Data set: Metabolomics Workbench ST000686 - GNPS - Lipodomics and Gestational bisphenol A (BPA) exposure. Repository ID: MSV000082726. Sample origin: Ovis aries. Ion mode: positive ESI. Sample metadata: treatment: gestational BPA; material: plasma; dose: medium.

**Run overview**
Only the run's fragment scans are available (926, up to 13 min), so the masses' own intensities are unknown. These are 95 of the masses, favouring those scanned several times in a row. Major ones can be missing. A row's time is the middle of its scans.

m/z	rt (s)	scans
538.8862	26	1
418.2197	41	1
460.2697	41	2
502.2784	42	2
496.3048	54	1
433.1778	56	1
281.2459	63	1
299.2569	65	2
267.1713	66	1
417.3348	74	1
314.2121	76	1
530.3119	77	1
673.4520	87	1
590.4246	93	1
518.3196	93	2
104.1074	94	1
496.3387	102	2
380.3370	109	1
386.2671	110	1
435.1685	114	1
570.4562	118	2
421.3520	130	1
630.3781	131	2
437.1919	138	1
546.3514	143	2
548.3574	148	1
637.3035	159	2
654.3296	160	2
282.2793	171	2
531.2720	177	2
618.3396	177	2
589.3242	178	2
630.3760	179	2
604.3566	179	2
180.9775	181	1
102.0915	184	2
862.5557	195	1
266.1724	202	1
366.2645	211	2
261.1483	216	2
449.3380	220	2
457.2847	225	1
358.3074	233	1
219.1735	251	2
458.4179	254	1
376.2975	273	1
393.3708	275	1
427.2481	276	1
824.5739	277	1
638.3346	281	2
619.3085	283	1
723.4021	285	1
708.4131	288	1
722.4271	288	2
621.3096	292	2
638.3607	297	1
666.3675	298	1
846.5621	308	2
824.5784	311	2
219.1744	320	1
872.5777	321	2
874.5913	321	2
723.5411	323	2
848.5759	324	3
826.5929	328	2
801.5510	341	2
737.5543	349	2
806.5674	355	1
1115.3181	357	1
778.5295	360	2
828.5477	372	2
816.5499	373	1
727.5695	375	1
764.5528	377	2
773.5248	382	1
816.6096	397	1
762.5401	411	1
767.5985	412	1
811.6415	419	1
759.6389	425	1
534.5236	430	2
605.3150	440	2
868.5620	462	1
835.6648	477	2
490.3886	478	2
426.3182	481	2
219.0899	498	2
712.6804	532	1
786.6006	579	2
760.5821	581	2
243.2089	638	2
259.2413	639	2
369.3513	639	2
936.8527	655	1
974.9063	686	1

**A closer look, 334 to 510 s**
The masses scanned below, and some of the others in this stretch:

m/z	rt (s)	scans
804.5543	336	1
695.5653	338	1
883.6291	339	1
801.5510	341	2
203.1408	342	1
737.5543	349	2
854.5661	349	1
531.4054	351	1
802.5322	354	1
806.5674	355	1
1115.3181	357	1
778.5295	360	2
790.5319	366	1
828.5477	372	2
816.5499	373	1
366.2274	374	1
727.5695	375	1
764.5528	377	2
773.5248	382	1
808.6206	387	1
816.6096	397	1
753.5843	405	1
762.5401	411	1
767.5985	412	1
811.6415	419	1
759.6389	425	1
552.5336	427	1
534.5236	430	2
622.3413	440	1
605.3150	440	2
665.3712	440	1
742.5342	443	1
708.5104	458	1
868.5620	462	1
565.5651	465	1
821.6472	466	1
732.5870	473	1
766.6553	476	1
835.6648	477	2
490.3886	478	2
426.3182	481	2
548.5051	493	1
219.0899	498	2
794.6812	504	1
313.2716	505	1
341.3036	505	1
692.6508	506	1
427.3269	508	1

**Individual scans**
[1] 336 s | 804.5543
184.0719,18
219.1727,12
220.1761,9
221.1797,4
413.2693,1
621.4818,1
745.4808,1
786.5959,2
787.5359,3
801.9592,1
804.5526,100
Probably PC 38:7, C46H78NO8P, as [M+H]+. This ion alone may not settle the call.
Peak assignments:
804.5526 precursor
219.1727 C15H23O+
184.0719 C5H15NO4P+

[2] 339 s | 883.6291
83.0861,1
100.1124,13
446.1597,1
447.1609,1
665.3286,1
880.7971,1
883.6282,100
Low-mass fragments fit 100.1124 C6H14N+, 83.0861 C6H11+.

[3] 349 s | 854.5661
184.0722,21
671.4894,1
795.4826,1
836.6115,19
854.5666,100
PC 42:10, C50H80NO8P, [M+H]+; phosphatidylcholine by its class-specific fragments.
Peak assignments:
854.5666 precursor
184.0722 C5H15NO4P+

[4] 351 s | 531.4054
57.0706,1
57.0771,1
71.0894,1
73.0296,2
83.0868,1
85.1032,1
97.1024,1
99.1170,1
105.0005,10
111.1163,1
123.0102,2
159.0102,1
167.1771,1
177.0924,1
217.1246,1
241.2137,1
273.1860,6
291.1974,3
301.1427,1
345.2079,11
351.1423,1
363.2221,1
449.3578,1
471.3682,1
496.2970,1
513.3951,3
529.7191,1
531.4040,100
Likely formula C30H58O5S ([M+H]+, ion C30H59O5S+). Class: Carboxylic acids and derivatives.
Chance of each structure for C30H58O5S [M+H]+:
CCCCCCCCCCCCOC(=O)CCSCCC(=O)OCCCCCCCCCCCCO (in silico), p=0.14
Didodecyl 3,3'-sulphinylbispropionate, CCCCCCCCCCCCOC(=O)CC[S+]([O-])CCC(=O)OCCCCCCCCCCCC, p=0.13
CCCCCCCCCCCCOC(=O)CCSCCC(=O)OCCCCCCC(O)CCCCC, p=0.08
something else, p=0.65
Peak assignments:
531.4040 precursor
513.3951 C30H57O4S+ (H2O lost)
345.2079 C18H33O4S+
291.1974 C15H31O3S+
273.1860 C15H29O2S+
217.1246 C11H21O2S+
159.0102 C6H7O3S+
123.0102 C3H7O3S+
111.1163 C8H15+
105.0005 C3H5O2S+
99.1170 C7H15+
57.0706 C4H9+

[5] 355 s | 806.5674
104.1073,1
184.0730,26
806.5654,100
Likely formula C46H80NO8P ([M+H]+, ion C46H81NO8P+). Class: Glycerophospholipids.
Peak assignments:
806.5654 precursor
184.0730 C5H15NO4P+

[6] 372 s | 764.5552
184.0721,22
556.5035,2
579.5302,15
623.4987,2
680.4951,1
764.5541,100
Lipid: PC O-36:6 (C44H78NO7P, [M+H]+).
Peak assignments:
764.5541 precursor
680.4951 C39H71NO6P+ (C5H8O lost)
579.5302 C37H71O4+
184.0721 C5H15NO4P+

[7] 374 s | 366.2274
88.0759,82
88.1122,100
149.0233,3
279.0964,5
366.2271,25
Candidate ion formulas, none certain: C20H32NO5+, score 0.75. Under C20H32NO5+: assigned product ions: 88.1122 C5H14N+, 88.0759 C4H10NO+.

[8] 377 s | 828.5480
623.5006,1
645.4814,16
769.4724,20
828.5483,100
Likely formula C46H80NO8P ([M+Na]+, ion C46H80NNaO8P+). Class: Glycerophospholipids.
Peak assignments:
828.5483 precursor
769.4724 C43H71NaO8P+ (C3H9N lost)

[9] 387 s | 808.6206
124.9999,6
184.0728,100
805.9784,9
Best ion formula, uncertain: C47H87NO7P+. Class: Glycerophospholipids.
Peak assignments:
184.0728 C5H15NO4P+
124.9999 C2H6O4P+

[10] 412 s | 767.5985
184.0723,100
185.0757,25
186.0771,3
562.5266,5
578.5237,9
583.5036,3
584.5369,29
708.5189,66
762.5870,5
Best ion formula, uncertain: C42H85N2NaO6P+. This scan alone may not settle the call.
Peak assignments:
578.5237 C33H73NO4P+

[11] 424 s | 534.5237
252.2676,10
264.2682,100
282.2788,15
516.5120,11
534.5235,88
Composition C35H68NO2+; not identified further. Class: Sphingolipids.
Peak assignments:
534.5235 precursor
516.5120 C35H66NO+ (H2O lost)
282.2788 C18H36NO+
264.2682 C18H34N+
252.2676 C17H34N+

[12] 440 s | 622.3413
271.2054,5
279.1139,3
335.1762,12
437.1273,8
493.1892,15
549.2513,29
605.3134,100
[M+NH4]+ of C33H50O6P2, probably Bis (2,4-di-tert-butylphenyl) pentaerythritol diphosphite, CC(C)(C)c1ccc(OP2OCC3(CO2)COP(Oc2ccc(C(C)(C)C)cc2C(C)(C)C)OC3)c(C(C)(C)C)c1.
Chance of each structure for C33H50O6P2 [M+NH4]+:
Bis (2,4-di-tert-butylphenyl) pentaerythritol diphosphite, CC(C)(C)c1ccc(OP2OCC3(CO2)COP(Oc2ccc(C(C)(C)C)cc2C(C)(C)C)OC3)c(C(C)(C)C)c1, p=0.71
something else, p=0.29
Peak assignments:
605.3134 C33H51O6P2+ (NH3 lost)
549.2513 C29H43O6P2+ (C4H11N lost)
493.1892 C25H35O6P2+
437.1273 C21H27O6P2+
271.2054 C19H27O+

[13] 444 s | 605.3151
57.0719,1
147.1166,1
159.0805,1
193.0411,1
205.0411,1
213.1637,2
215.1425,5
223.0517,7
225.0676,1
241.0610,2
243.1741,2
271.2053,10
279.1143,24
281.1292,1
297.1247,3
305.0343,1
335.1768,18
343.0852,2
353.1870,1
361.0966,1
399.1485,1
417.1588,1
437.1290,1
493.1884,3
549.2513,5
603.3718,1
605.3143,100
Appears at about the same time as scan 12, and together they fit one molecule, C33H50O6P2, as [M+NH4]+ there and [M+H]+ here. Formula C33H50O6P2, ion [M+H]+. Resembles Bis (2,4-di-tert-butylphenyl) pentaerythritol diphosphite (CC(C)(C)c1ccc(OP2OCC3(CO2)COP(Oc2ccc(C(C)(C)C)cc2C(C)(C)C)OC3)c(C(C)(C)C)c1) but not peak for peak; possibly an isomer.
Peak assignments:
605.3143 precursor
335.1768 C19H28O3P+
271.2053 C19H27O+
243.1741 C17H23O+
223.0517 C11H12O3P+
215.1425 C15H19O+
213.1637 C16H21+
159.0805 C11H11O+

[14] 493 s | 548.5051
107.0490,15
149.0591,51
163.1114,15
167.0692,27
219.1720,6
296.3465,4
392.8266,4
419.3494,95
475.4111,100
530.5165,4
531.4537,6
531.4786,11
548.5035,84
Likely Irganox 1076, CCCCCCCCCCCCCCCCCCOC(=O)CCc1cc(C(C)(C)C)c(O)c(C(C)(C)C)c1 or a close isomer (C35H62O3, [M+NH4]+). Class: Fatty Acyls.
Peak assignments:
548.5035 precursor
475.4111 C31H55O3+ (C4H11N lost)
419.3494 C27H47O3+
167.0692 C9H11O3+
163.1114 C11H15O+
149.0591 C9H9O2+
107.0490 C7H7O+

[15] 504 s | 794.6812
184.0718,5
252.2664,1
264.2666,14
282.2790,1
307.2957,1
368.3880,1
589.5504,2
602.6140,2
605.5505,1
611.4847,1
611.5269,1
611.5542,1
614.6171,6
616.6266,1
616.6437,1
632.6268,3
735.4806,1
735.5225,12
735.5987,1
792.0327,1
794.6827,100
Neutral losses: C6H10O5 to 632.6268, C6H12O6 to 614.6171.

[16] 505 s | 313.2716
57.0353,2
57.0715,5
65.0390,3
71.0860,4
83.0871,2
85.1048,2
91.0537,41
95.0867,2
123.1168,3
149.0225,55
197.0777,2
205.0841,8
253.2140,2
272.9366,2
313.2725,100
Best ion formula, uncertain: C19H37O3+. This scan alone may not settle the call.

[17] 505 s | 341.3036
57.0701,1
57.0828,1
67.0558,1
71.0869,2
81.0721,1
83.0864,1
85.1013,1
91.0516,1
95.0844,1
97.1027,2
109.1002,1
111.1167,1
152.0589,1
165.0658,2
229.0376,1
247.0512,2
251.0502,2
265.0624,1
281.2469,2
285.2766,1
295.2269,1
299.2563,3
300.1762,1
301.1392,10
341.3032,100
Best ion formula, uncertain: C21H41O3+. Possibly formed in the source.

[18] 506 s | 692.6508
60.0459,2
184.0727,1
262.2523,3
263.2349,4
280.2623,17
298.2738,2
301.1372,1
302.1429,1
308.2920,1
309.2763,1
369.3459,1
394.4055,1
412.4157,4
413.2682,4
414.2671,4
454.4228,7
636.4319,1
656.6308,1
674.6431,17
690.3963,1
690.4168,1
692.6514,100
Probably Cer 44:2;O3, C44H85NO4, as [M+H]+.
Peak assignments:
692.6514 precursor
674.6431 C44H84NO3+ (H2O lost)
656.6308 C44H82NO2+ (2 H2O lost)
454.4228 C28H56NO3+
412.4157 C26H54NO2+
298.2738 C18H36NO2+
280.2623 C18H34NO+
263.2349 C18H31O+
262.2523 C18H32N+

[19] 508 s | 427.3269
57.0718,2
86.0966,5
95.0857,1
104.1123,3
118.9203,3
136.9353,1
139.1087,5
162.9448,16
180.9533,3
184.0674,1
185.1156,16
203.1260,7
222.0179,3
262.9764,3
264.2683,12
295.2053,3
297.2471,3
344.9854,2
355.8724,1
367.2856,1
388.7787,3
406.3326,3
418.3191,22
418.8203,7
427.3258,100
Low-mass fragments fit 95.0857 C7H11+, 86.0966 C5H12N+.

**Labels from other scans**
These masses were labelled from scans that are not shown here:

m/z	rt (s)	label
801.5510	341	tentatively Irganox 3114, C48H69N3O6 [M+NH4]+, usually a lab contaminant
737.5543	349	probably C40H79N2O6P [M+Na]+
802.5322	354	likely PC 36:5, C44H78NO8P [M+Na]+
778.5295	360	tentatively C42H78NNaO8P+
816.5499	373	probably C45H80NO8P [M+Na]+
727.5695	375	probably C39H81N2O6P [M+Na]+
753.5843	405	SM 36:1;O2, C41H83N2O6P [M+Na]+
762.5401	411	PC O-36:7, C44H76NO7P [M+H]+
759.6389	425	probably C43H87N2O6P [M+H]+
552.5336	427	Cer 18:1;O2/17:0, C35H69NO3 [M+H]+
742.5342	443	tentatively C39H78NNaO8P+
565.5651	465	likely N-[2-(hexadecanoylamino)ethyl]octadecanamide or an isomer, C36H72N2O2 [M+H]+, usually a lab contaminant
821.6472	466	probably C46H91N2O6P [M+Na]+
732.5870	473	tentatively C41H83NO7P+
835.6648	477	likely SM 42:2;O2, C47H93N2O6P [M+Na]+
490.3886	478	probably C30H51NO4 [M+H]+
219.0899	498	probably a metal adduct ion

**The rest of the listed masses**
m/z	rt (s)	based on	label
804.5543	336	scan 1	likely PC 38:7, C46H78NO8P [M+H]+
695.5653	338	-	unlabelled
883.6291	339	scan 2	unlabelled
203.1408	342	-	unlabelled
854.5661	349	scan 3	PC 42:10, C50H80NO8P [M+H]+
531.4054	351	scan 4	probably C30H58O5S [M+H]+
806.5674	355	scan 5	probably C46H80NO8P [M+H]+
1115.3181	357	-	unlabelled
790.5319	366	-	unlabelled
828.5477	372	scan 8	probably C46H80NO8P [M+Na]+
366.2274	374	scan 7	unlabelled
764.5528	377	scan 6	PC O-36:6, C44H78NO7P [M+H]+
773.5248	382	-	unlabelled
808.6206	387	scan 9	tentatively C47H87NO7P+
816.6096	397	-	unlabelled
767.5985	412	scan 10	tentatively C42H85N2NaO6P+
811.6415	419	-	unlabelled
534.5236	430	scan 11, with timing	probably [M+H-H2O]+ of the molecule that gives 552.5336 (Cer 18:1;O2/17:0)
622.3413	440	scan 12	likely Bis (2,4-di-tert-butylphenyl) pentaerythritol diphosphite, C33H50O6P2 [M+NH4]+, usually a lab contaminant
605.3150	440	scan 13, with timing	probably [M+H]+ of the molecule that gives 622.3413 (C33H50O6P2), usually a lab contaminant
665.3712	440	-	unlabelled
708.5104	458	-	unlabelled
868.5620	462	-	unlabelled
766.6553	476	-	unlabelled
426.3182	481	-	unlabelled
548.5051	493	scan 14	likely Irganox 1076 or an isomer, C35H62O3 [M+NH4]+, usually a lab contaminant
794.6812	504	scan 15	unlabelled
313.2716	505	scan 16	tentatively C19H37O3+
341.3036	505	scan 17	tentatively C21H41O3+
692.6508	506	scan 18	likely Cer 44:2;O3, C44H85NO4 [M+H]+
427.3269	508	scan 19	unlabelled

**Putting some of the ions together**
- At 427 s, 2 masses probably come from one molecule, Cer 18:1;O2/17:0 (C35H69NO3): 552.5336 [M+H]+ and 534.5236 [M+H-H2O]+.
- At 440 s, 2 masses probably come from one molecule, likely Bis (2,4-di-tert-butylphenyl) pentaerythritol diphosphite (C33H50O6P2), usually a lab contaminant: 622.3413 [M+NH4]+ and 605.3150 [M+H]+.